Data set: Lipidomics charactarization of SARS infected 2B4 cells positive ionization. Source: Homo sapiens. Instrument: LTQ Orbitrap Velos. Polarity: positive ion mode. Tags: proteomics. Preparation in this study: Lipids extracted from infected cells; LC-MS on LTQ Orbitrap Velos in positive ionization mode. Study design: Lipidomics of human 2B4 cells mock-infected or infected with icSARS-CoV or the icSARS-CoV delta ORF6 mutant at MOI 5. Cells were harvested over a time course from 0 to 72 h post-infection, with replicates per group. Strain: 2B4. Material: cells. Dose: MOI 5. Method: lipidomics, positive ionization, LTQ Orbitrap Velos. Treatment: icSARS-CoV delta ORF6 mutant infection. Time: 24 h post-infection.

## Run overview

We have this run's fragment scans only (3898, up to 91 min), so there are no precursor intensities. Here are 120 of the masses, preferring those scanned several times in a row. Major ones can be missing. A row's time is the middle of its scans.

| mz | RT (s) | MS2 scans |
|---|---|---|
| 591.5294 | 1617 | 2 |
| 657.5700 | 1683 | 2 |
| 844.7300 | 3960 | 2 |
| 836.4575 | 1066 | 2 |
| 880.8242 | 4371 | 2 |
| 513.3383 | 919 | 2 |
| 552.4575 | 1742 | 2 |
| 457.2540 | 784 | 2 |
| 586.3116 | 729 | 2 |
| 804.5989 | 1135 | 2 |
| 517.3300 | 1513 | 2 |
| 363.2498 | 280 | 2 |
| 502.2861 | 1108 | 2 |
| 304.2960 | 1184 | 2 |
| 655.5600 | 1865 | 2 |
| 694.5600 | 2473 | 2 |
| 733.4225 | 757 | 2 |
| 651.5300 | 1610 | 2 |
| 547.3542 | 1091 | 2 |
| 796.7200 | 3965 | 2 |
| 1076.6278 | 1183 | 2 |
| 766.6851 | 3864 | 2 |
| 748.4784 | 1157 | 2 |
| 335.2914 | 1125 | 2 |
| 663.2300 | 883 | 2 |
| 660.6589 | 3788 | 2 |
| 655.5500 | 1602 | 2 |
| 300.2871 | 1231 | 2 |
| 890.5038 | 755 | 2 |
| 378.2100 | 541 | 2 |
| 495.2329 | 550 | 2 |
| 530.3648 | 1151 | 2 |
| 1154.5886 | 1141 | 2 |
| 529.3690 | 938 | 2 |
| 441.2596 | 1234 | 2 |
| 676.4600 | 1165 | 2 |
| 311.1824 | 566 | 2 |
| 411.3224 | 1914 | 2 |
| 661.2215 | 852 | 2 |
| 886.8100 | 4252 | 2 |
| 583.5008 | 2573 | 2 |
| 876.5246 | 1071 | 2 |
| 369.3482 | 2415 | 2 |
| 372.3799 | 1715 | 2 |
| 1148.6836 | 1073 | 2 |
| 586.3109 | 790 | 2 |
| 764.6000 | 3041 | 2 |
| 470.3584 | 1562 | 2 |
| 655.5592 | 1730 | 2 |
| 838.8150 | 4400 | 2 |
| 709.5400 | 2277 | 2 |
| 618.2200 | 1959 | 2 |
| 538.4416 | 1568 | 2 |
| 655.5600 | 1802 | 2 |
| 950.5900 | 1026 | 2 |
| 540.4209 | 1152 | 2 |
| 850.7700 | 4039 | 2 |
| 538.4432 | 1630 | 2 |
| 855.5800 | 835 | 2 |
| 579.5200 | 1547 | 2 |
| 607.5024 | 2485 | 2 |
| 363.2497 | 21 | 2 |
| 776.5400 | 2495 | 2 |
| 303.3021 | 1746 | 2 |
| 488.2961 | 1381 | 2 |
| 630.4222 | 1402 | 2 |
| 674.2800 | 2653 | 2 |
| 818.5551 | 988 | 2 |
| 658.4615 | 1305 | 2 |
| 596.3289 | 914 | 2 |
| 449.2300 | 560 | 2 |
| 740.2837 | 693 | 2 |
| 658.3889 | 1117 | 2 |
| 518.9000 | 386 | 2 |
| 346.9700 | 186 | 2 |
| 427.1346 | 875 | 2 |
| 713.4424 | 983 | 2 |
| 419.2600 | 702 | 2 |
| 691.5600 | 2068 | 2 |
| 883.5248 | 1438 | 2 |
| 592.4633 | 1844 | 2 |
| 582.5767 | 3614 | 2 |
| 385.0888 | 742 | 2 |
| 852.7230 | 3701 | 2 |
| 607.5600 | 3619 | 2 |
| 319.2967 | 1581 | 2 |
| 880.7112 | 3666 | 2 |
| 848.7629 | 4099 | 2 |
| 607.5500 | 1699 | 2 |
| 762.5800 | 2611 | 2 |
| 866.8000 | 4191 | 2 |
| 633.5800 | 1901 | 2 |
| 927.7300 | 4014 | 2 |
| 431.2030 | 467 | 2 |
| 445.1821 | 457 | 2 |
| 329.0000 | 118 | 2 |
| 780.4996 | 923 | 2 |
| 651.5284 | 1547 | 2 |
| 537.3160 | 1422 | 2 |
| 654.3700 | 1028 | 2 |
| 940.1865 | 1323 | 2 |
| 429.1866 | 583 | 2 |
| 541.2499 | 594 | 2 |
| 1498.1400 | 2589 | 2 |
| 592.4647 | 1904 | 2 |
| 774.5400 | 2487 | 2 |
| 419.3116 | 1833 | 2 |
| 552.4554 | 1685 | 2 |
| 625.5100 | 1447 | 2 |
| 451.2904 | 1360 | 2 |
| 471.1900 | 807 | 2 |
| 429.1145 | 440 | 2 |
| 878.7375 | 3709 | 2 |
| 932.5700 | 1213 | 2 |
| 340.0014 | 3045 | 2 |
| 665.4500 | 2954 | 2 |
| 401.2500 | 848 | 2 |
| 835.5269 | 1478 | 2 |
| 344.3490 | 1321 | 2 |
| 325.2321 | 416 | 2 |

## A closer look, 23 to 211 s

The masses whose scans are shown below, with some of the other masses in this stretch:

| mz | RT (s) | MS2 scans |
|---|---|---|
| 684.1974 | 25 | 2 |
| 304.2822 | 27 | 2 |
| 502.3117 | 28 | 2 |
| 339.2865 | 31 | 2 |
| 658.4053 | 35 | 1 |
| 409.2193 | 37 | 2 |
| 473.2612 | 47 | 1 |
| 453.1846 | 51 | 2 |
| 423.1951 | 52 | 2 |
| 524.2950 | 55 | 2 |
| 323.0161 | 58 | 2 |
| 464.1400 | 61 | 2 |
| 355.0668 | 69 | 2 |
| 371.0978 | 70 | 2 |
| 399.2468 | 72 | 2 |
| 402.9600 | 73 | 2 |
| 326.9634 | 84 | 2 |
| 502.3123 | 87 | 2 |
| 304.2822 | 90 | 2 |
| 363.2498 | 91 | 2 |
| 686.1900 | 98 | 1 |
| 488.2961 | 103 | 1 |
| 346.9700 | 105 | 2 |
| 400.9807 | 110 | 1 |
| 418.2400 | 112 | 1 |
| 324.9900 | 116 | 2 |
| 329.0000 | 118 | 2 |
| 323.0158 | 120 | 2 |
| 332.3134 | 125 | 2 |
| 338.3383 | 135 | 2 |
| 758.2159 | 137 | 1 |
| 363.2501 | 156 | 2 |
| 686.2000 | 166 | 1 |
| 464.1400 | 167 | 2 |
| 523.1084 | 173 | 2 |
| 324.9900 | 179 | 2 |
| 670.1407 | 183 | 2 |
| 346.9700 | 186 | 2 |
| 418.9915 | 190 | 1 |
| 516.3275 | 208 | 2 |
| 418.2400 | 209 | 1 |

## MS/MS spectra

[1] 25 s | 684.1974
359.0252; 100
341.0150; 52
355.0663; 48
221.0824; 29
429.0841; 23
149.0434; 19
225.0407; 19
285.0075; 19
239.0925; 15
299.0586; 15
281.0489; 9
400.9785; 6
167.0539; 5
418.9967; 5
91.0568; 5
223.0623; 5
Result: Reads as siloxane background ion. Estimated probability 0.95.

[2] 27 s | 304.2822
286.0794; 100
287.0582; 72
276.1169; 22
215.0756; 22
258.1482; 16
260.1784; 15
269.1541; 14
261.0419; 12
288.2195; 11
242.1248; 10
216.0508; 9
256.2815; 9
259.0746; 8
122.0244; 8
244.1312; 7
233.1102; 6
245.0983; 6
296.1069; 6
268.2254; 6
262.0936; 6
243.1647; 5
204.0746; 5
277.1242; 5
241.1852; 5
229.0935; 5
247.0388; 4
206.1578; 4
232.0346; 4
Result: Composition C17H38NO3+; not identified further. A better scan would help confirm this. Some main peaks are unassigned, so the spectrum may be mixed.

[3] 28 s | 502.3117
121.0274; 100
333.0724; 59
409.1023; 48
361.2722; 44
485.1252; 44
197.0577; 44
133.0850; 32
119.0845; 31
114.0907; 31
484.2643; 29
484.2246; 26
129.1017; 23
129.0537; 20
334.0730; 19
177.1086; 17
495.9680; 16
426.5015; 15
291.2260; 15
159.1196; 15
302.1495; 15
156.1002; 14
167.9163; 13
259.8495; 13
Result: Best ion formula, uncertain: C29H44NO6+. A better scan would help confirm this.

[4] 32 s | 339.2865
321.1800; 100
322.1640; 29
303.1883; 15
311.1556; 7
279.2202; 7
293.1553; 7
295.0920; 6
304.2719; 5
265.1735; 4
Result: Composition C21H39O3+; not identified further. A better scan would help confirm this. Some main peaks are unassigned, so the spectrum may be mixed.

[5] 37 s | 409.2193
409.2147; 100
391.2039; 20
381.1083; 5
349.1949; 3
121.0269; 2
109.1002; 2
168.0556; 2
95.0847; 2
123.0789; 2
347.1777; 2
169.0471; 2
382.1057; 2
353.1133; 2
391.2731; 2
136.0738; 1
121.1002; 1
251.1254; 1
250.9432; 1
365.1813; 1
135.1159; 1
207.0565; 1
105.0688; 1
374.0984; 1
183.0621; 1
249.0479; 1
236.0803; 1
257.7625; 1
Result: Low-mass fragments fit 135.1159 C10H15+, 121.1002 C9H13+, 109.1002 C8H13+, 105.0688 C8H9+, 95.0847 C7H11+. Formula: undetermined. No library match.

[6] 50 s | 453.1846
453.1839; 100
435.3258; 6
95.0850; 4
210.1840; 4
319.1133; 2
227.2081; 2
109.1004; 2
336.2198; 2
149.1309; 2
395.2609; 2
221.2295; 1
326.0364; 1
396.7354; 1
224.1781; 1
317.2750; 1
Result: Low-mass fragments fit 149.1309 C11H17+, 109.1004 C8H13+, 95.0850 C7H11+. Formula: undetermined. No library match.

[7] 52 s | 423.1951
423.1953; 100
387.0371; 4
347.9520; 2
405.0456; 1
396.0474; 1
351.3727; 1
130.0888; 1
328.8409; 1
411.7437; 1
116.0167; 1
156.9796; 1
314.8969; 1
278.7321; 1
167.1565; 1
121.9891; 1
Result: Composition C20H32NaO8+; not identified further. Another ion of the same compound would help confirm this.

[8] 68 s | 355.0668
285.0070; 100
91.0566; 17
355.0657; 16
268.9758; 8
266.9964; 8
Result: Reads as siloxane background ion. Estimated probability 0.95.

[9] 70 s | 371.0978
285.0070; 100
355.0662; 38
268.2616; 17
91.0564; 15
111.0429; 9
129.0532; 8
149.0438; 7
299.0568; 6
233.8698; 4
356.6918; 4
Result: Low-mass fragments fit 129.0532 C6H9O3+, 111.0429 C6H7O2+. Formula: undetermined. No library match.

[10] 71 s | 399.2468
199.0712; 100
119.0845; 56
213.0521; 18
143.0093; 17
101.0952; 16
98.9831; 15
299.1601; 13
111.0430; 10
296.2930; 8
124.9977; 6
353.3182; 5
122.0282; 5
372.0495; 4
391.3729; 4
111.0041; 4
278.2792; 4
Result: [M+H]+ of C18H39O7P; best candidate, uncertain: Tri(butoxyethyl)phosphate, CCCCOCCOP(=O)(OCCOCCCC)OCCOCCCC. Estimated probability 0.61.
Structure candidates for C18H39O7P [M+H]+, most likely first: Tri(butoxyethyl)phosphate, CCCCOCCOP(=O)(OCCOCCCC)OCCOCCCC: 61%; tris[1-(2-methylpropoxy)ethyl] phosphate, CC(C)COC(C)OP(=O)(OC(C)OCC(C)C)OC(C)OCC(C)C: 5%; tris[2-(2-methylpropoxy)ethyl] phosphate, CC(C)COCCOP(=O)(OCCOCC(C)C)OCCOCC(C)C: 3%; something else: 31%
Annotated peaks: 98.9831: H4O4P+; 101.0952: C6H13O+; 111.0430: C6H7O2+; 119.0845: C9H11+; 143.0093: C2H8O5P+; 199.0712: C6H16O5P+; 299.1601: C12H28O6P+ (C6H12O lost)

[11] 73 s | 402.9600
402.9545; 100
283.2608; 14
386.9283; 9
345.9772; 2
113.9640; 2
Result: Reads as inorganic or metal-containing ion. Estimated probability 0.80.

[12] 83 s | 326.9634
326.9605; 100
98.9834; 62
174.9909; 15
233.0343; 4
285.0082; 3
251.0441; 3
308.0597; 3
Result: Formula: undetermined. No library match.

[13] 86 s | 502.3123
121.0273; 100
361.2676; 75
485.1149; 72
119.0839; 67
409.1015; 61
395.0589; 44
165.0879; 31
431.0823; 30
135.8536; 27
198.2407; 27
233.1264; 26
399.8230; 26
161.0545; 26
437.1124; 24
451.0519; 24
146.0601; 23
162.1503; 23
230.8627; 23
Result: Best ion formula, uncertain: C29H44NO6+. A better scan would help confirm this.

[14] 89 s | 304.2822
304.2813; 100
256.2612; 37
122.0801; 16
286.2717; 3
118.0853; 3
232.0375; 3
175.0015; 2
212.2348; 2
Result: Tentatively N,N-bis(2-hydroxyethyl)tridecan-1-amine oxide, CCCCCCCCCCCCC[N+]([O-])(CCO)CCO or a related isomer (C17H37NO3, [M+H]+). Estimated probability 0.52. Likely class: Organonitrogen compounds.
Structure candidates for C17H37NO3 [M+H]+, most likely first: N,N-bis(2-hydroxyethyl)tridecan-1-amine oxide, CCCCCCCCCCCCC[N+]([O-])(CCO)CCO: 39%; something else: 61%
Annotated peaks: 118.0853: C5H12NO2+ (C12H26O lost); 122.0801: C4H12NO3+ (C13H26 lost); 212.2348: C14H30N+ (C3H8O3 lost); 256.2612: C16H34NO+ (CH4O2 lost); 286.2717: C17H36NO2+ (H2O lost); 304.2813: C17H38NO3+ precursor

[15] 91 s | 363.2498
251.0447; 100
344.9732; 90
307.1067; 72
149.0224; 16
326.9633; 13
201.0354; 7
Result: Best ion formula, uncertain: C22H35O4+. Some main peaks are unassigned, so the spectrum may be mixed.

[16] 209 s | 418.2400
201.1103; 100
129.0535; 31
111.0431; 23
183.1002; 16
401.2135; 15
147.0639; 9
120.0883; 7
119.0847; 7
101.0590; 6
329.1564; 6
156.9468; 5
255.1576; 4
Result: Composition C20H36NO8+; not identified further. Estimated probability 1.00.
Annotated peaks: 101.0590: C5H9O2+; 111.0431: C6H7O2+; 119.0847: C9H11+; 129.0535: C6H9O3+; 147.0639: C6H11O4+; 183.1002: C10H15O3+; 201.1103: C10H17O4+; 255.1576: C14H23O4+ (C6H13NO4 lost); 329.1564: C16H25O7+ (C4H11NO lost); 401.2135: C20H33O8+ (NH3 lost)

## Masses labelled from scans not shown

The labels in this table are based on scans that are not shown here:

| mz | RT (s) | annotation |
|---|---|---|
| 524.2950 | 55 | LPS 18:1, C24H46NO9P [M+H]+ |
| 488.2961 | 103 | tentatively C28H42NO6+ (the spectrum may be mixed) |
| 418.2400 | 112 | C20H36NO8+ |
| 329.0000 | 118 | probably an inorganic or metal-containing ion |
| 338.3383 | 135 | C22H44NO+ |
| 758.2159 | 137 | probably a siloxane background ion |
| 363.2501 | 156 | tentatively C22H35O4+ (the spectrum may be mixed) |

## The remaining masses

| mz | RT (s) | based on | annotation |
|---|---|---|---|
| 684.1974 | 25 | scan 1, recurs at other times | probably a siloxane background ion (perhaps background, or a peak's tail) |
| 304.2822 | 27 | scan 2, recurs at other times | probably C17H38NO3+ (the spectrum may be mixed) (perhaps background, or a peak's tail) |
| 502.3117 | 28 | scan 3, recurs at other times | tentatively C29H44NO6+ (perhaps background, or a peak's tail) |
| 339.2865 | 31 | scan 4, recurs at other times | probably C21H39O3+ (the spectrum may be mixed) (perhaps background, or a peak's tail) |
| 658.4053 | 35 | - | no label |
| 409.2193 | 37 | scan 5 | no label |
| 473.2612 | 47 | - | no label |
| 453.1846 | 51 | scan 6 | no label |
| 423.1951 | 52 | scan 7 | probably C20H32NaO8+ |
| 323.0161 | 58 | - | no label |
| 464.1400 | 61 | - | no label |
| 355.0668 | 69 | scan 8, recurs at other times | probably a siloxane background ion (perhaps background, or a peak's tail) |
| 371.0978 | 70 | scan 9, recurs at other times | no label (perhaps background, or a peak's tail) |
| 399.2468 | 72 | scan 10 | tentatively Tri(butoxyethyl)phosphate, C18H39O7P [M+H]+, usually a lab contaminant |
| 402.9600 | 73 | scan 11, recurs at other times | probably an inorganic or metal-containing ion (perhaps background, or a peak's tail) |
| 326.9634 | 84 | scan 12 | no label |
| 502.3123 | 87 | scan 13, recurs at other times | tentatively C29H44NO6+ (perhaps background, or a peak's tail) |
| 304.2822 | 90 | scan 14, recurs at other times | tentatively N,N-bis(2-hydroxyethyl)tridecan-1-amine oxide or an isomer, C17H37NO3 [M+H]+, usually a lab contaminant (perhaps background, or a peak's tail) |
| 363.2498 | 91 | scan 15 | tentatively C22H35O4+ (the spectrum may be mixed) |
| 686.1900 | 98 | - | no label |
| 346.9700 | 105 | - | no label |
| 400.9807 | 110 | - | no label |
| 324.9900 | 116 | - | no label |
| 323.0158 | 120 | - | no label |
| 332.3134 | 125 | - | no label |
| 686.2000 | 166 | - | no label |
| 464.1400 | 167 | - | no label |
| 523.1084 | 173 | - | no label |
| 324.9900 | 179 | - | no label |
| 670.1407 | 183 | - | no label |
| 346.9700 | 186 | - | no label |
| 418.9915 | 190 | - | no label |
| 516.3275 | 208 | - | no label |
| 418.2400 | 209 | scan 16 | C20H36NO8+ |